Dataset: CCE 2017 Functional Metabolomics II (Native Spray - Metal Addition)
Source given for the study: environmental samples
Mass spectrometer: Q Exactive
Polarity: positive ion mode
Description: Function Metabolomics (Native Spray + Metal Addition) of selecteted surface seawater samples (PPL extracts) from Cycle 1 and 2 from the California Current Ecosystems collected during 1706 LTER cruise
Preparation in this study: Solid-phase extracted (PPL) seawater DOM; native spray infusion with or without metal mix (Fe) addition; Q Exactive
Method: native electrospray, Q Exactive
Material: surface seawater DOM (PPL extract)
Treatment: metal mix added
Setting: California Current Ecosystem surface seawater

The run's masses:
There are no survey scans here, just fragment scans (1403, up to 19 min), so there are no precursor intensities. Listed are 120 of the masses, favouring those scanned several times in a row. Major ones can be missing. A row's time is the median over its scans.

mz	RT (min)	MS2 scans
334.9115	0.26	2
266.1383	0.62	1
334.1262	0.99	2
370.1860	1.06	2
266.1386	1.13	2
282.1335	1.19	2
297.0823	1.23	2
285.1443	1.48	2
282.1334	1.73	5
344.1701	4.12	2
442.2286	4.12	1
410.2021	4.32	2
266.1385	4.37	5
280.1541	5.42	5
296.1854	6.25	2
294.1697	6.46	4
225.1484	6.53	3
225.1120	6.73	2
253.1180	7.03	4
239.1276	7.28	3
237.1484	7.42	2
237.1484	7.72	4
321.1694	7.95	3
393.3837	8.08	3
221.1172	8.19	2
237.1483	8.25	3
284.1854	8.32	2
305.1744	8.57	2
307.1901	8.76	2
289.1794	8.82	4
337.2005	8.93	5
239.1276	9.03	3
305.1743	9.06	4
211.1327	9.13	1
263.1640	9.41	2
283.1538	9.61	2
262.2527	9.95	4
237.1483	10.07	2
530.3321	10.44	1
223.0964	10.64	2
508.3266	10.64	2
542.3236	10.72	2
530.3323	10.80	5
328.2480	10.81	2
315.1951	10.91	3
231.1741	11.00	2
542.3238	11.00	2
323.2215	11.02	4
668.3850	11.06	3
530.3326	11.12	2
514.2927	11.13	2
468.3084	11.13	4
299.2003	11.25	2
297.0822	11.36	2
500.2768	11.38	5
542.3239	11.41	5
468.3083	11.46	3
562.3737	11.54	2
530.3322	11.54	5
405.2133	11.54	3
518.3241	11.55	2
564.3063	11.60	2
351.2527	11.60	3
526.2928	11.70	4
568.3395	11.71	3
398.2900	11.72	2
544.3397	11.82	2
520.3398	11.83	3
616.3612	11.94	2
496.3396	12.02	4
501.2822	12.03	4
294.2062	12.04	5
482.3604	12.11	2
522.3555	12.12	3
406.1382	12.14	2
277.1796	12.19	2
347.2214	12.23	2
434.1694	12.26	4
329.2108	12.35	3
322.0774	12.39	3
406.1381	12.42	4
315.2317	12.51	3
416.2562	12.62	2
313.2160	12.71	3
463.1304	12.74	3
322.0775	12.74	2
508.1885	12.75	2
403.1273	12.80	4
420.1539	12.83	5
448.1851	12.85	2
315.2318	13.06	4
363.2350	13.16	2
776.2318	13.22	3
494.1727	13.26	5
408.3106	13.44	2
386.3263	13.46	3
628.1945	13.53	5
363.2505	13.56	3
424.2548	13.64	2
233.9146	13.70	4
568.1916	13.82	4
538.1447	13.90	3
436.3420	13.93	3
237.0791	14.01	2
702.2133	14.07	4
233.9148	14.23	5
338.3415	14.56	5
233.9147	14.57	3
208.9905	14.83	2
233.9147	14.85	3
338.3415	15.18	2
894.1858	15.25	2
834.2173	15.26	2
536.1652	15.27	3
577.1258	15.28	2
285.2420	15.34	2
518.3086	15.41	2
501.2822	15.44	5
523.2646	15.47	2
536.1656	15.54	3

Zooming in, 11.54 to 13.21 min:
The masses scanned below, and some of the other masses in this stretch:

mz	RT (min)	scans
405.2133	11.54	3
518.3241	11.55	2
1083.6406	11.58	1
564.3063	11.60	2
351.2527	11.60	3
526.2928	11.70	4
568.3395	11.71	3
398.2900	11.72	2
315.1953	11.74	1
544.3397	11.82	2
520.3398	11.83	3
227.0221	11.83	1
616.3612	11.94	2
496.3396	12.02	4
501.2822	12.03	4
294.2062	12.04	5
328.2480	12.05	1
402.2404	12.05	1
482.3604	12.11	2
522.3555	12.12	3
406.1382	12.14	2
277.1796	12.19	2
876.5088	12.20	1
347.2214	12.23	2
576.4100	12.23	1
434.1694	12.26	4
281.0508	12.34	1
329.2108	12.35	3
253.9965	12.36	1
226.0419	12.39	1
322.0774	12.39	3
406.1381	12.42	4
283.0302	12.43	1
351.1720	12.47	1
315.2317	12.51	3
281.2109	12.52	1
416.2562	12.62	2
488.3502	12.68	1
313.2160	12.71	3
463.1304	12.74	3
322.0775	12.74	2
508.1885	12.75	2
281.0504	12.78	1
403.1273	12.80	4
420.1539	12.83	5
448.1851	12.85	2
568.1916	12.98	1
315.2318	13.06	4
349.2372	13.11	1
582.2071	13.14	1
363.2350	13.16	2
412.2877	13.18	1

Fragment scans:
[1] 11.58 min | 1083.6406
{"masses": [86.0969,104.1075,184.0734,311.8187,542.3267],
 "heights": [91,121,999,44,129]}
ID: Fragment formulas: 184.0734 C5H15NO4P+, 104.1075 C5H14NO+, 86.0969 C5H12N+. Tentative composition C56H97N2O14P2+. (p = 0.77)

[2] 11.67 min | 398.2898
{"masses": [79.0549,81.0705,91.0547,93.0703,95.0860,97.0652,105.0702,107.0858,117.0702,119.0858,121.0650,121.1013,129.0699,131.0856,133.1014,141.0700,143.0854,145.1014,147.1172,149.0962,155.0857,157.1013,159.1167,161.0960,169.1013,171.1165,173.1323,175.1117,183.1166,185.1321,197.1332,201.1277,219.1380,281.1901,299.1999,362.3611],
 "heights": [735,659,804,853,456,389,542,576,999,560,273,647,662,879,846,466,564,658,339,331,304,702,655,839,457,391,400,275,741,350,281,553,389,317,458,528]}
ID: C22H40NO5+; most likely C22H36O5 as [M+NH4]+. No structure assigned. (p = 0.79)

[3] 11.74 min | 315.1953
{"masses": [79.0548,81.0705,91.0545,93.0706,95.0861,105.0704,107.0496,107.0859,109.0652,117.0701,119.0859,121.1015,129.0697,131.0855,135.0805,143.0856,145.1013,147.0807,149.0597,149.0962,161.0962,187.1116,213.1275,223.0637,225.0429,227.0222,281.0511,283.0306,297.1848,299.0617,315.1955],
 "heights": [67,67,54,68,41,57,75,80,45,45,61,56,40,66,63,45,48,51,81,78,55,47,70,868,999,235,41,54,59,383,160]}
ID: C20H27O3+; most likely C20H26O3 as [M+H]+. No structure assigned. Much of the strong signal is not assigned to this ion.

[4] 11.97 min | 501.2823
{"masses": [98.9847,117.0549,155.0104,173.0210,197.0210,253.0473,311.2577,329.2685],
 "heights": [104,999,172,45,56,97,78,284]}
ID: Tentatively the lipid LPG 16:0;O (C22H45O10P, [M+H]+). (p = 0.75)

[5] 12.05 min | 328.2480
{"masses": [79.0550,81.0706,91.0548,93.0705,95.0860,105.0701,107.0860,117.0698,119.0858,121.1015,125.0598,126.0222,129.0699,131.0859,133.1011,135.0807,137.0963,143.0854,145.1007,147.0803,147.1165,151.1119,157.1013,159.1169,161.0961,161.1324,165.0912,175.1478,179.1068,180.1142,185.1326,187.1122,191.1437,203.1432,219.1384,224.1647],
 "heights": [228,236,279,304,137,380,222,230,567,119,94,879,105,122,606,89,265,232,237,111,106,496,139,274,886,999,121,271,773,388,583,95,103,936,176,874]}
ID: Tentative composition C18H34NO4+. (p = 0.82)

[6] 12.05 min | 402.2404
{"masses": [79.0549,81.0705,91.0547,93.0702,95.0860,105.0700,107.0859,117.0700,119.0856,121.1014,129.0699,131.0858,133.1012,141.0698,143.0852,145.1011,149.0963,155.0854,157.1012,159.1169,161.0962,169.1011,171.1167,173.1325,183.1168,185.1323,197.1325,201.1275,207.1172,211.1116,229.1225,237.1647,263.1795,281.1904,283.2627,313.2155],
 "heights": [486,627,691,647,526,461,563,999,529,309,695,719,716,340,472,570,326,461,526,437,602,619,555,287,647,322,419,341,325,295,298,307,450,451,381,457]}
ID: Assigned ions: 183.1168 C14H15+, 131.0858 C10H11+, 129.0699 C10H9+, 117.0700 C9H9+, 93.0702 C7H9+, 91.0547 C7H7+. Tentative composition C21H37ClNO4+. (p = 0.64)

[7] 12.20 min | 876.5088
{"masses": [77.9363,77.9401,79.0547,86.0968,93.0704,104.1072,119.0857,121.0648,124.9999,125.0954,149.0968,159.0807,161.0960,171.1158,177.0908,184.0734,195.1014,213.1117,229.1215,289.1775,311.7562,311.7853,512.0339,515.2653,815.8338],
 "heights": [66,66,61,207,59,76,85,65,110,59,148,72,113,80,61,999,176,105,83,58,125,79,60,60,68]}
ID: Small ions: 149.0968 C10H13O+, 121.0648 C8H9O+, 119.0857 C9H11+, 104.1072 C5H14NO+, 86.0968 C5H12N+. Formula: undetermined. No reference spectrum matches.

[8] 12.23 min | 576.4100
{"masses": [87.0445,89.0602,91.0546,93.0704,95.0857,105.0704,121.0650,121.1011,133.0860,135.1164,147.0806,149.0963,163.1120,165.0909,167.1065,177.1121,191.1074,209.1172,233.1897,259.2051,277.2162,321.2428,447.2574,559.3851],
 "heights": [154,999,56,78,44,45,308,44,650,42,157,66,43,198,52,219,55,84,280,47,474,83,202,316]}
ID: Losses from the precursor: NH3 to 559.3851. [M+NH4]+ of C30H54O9; best candidate, uncertain: Anapoe-X-114, CC(C)(C)CC(C)(C)c1ccc(OCCOCCOCCOCCOCCOCCOCCOCCO)cc1. (p = 0.52).
Candidates for C30H54O9 [M+NH4]+, with the chance of each: Anapoe-X-114, CC(C)(C)CC(C)(C)c1ccc(OCCOCCOCCOCCOCCOCCOCCOCCO)cc1 (52%); CCCCCCCCc1ccc(OCCOCCOCCOCCOCCOCCOCCOCCO)cc1 (11%); other (37%)

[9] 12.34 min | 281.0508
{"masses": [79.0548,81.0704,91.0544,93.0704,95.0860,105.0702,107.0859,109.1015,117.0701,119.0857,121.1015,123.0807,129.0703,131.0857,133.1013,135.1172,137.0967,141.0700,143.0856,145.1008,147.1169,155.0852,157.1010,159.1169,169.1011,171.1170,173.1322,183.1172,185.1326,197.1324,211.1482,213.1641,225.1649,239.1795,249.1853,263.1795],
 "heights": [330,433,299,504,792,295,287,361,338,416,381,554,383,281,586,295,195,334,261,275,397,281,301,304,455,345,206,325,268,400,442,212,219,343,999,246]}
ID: Small ions: 79.0548 C6H7+. Formula: undetermined. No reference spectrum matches.

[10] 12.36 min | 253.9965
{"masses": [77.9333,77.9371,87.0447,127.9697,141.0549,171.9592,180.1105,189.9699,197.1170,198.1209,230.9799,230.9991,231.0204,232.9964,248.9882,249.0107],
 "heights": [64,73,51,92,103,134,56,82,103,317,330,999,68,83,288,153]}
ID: Small ions: 87.0447 C4H7O2+. Formula: undetermined. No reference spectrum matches.

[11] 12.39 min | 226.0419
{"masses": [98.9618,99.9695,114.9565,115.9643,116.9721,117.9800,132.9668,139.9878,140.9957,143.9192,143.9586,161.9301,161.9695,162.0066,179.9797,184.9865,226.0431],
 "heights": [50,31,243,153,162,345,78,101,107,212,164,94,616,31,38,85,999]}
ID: Likely inorganic or metal-containing ion. (p = 0.80)

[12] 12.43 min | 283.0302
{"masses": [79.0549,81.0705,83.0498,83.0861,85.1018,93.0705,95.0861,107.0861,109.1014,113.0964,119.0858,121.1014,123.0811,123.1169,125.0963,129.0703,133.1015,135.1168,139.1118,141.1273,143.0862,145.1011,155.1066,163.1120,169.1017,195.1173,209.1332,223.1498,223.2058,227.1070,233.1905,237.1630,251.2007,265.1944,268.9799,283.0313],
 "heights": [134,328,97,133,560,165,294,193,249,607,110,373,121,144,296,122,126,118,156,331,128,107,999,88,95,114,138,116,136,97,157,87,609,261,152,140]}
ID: Small ions: 81.0705 C6H9+, 79.0549 C6H7+. Formula: undetermined. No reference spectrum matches.

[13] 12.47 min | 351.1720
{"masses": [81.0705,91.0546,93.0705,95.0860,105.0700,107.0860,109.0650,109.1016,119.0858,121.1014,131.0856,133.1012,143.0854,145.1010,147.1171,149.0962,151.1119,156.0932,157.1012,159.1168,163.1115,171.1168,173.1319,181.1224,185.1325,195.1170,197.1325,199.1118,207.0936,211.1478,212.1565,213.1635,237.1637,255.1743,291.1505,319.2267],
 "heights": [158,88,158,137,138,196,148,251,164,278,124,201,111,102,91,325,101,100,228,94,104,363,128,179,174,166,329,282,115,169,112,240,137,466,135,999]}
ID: Small ions: 171.1168 C13H15+, 157.1012 C12H13+, 149.0962 C10H13O+, 109.1016 C8H13+, 107.0860 C8H11+. Formula: undetermined. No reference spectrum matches.

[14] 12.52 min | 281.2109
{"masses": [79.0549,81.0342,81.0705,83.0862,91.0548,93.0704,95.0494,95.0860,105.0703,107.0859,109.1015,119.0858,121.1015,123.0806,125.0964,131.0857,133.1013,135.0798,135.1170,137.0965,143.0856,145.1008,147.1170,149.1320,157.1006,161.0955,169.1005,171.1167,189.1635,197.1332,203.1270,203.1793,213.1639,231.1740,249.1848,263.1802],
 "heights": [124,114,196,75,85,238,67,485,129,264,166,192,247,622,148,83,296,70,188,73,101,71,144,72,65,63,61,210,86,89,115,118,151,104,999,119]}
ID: Losses from the precursor: CH4O to 249.1848. Fragment formulas: 249.1848 C16H25O2+, 123.0806 C8H11O+, 107.0859 C8H11+, 95.0860 C7H11+, 93.0704 C7H9+, 81.0705 C6H9+. Tentatively the lipid FA 16:3;O methyl ester (C17H28O3, [M+H]+). (p = 0.70)

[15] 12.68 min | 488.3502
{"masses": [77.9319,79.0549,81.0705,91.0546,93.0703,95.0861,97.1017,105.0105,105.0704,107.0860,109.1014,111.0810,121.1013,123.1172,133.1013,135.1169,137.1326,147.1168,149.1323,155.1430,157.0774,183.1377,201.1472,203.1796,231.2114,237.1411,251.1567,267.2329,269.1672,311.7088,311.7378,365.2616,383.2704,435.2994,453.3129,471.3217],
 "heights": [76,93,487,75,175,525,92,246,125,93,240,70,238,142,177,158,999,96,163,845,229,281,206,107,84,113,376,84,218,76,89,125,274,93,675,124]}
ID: Small ions: 137.1326 C10H17+, 109.1014 C8H13+, 95.0861 C7H11+, 93.0703 C7H9+, 81.0705 C6H9+. Formula: undetermined. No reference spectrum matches.

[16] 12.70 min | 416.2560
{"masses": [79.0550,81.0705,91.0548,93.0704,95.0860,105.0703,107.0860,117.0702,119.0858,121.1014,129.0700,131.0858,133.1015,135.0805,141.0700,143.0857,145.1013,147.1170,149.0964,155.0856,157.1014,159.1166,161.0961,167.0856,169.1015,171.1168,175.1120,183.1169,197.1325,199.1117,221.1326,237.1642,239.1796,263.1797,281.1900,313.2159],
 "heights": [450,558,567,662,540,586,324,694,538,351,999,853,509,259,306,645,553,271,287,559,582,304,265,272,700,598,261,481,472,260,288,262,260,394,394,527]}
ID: Small ions: 169.1015 C13H13+, 131.0858 C10H11+, 129.0700 C10H9+, 117.0702 C9H9+, 93.0704 C7H9+. Candidate ion formulas, none certain: C21H39NO5P+ 0.27. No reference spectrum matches.

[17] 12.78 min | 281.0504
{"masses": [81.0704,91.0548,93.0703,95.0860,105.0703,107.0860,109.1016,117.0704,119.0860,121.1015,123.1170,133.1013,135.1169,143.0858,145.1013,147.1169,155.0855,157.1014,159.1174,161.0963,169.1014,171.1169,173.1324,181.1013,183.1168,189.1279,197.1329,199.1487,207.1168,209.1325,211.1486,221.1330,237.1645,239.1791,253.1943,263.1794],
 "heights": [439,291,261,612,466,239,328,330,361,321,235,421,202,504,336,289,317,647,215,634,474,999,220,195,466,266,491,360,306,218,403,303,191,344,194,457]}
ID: Formula: undetermined. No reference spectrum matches.

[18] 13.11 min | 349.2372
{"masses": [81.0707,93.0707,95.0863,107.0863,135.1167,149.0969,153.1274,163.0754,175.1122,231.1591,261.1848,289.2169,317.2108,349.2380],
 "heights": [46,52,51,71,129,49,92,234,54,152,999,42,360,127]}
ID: Assigned ions: 261.1848 C17H25O2+, 231.1591 C12H23O4+, 163.0754 C10H11O2+, 153.1274 C10H17O+, 135.1167 C10H15+, 107.0863 C8H11+. C21H33O4+; most likely C21H32O4 as [M+H]+. No structure assigned. (p = 0.88)

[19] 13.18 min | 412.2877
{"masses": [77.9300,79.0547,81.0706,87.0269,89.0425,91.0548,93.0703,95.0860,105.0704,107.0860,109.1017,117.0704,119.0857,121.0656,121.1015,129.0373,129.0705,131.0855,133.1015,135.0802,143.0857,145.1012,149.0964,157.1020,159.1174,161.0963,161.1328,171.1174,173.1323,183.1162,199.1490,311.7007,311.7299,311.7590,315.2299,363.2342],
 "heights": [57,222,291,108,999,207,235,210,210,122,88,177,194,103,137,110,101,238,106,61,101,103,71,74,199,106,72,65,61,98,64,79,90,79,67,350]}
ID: C23H42NO3S+; most likely C23H38O3S as [M+NH4]+. No structure assigned. (p = 0.73)

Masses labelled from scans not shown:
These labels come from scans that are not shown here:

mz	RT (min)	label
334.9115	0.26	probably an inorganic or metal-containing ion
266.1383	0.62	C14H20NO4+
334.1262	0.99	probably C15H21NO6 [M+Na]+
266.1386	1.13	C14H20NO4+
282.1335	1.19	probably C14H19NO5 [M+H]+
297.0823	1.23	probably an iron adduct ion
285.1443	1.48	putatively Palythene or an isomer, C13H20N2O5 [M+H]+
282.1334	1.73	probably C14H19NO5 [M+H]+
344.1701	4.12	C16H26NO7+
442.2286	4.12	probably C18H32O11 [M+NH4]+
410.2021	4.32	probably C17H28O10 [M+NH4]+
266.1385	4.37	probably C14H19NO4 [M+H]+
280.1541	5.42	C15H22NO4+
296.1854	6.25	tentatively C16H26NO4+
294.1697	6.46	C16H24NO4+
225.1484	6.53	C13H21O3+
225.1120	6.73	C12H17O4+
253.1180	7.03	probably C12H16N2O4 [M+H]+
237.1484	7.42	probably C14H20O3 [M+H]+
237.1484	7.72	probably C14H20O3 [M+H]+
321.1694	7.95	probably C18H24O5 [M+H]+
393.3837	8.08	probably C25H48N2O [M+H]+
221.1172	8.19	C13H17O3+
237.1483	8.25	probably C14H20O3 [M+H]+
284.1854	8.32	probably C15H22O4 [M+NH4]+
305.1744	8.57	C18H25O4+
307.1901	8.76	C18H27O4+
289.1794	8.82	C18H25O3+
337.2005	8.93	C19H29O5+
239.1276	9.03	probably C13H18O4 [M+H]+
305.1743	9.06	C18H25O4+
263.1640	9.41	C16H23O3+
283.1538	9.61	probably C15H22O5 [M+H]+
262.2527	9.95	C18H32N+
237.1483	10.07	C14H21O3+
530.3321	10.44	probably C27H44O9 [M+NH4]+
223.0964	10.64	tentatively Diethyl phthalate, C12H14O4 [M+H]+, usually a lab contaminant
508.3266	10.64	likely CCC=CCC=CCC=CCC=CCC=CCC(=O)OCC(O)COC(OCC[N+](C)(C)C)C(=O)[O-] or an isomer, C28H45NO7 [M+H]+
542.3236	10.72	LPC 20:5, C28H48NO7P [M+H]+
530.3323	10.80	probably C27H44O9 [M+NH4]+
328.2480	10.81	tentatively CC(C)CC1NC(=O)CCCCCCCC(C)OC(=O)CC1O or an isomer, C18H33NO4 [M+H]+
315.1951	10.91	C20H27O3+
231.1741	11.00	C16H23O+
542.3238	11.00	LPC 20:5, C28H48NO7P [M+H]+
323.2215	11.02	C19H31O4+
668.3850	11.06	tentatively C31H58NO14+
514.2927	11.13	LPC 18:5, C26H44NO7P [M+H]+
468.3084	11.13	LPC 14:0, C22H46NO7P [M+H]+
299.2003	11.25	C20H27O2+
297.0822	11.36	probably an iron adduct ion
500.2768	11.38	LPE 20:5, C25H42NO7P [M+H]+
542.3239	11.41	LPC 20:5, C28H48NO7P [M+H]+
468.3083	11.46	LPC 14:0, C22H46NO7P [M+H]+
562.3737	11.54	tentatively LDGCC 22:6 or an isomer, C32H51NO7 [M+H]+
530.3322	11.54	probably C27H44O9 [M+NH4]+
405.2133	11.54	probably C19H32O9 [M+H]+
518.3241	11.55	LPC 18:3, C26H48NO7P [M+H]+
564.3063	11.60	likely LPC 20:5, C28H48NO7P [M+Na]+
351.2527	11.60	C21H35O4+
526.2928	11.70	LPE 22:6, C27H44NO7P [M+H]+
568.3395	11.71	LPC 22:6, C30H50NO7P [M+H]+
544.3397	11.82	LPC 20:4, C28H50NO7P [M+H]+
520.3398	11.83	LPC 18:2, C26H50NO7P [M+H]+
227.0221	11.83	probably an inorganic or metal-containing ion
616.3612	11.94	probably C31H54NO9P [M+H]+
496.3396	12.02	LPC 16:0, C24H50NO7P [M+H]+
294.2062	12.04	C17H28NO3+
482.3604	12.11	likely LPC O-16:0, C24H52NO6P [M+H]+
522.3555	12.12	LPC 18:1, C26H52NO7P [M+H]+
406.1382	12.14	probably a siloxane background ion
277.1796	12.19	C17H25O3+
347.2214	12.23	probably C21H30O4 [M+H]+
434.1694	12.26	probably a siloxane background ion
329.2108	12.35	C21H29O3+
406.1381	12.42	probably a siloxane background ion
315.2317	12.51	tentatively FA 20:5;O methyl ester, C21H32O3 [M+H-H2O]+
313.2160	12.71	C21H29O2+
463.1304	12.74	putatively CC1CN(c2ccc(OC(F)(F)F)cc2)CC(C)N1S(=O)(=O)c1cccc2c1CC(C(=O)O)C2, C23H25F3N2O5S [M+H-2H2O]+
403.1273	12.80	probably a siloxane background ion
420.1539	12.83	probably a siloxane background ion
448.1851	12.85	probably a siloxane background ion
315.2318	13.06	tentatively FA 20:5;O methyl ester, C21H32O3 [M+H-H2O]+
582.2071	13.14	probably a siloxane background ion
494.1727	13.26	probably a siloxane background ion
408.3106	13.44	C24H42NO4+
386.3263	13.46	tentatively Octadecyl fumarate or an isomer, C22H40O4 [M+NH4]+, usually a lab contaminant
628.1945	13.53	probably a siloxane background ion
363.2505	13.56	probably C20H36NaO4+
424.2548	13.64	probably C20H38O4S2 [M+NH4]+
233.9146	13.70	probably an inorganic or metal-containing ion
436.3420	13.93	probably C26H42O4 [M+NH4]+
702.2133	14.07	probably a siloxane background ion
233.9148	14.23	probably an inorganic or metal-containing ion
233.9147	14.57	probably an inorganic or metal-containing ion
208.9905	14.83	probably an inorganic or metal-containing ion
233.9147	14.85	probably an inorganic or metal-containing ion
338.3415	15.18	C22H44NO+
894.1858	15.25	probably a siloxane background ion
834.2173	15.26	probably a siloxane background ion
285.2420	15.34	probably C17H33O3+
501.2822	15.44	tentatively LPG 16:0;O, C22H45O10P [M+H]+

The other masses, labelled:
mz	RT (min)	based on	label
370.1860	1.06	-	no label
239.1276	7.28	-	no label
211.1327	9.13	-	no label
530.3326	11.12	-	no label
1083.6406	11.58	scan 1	tentatively C56H97N2O14P2+
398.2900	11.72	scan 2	probably C22H36O5 [M+NH4]+
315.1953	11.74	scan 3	probably C20H26O3 [M+H]+ (the spectrum may be mixed)
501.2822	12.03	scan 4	tentatively LPG 16:0;O, C22H45O10P [M+H]+
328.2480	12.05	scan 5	tentatively C18H34NO4+
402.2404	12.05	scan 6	tentatively C21H37ClNO4+
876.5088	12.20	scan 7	no label
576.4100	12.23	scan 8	tentatively Anapoe-X-114, C30H54O9 [M+NH4]+, usually a lab contaminant
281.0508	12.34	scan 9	no label
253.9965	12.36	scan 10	no label
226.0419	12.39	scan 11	probably an inorganic or metal-containing ion
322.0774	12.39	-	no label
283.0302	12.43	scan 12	no label
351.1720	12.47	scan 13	no label
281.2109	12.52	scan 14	tentatively FA 16:3;O methyl ester, C17H28O3 [M+H]+
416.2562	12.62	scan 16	no label
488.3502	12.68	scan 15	no label
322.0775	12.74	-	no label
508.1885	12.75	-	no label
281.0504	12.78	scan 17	no label
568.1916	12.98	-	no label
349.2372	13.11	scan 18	probably C21H32O4 [M+H]+
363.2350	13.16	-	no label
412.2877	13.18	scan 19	probably C23H38O3S [M+NH4]+
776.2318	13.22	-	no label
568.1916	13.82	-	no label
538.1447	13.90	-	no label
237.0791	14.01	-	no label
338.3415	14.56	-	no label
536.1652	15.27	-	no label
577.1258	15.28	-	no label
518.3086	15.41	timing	probably [M+NH4]+ of the molecule that gives 501.2822 (tentatively LPG 16:0;O)
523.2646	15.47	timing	probably [M+Na]+ of the molecule that gives 501.2822 (tentatively LPG 16:0;O)
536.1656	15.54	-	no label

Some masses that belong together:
- At 15.44 min, 3 masses probably come from one molecule, tentatively LPG 16:0;O (C22H45O10P): 501.2822 [M+H]+, 523.2646 [M+Na]+ and 518.3086 [M+NH4]+.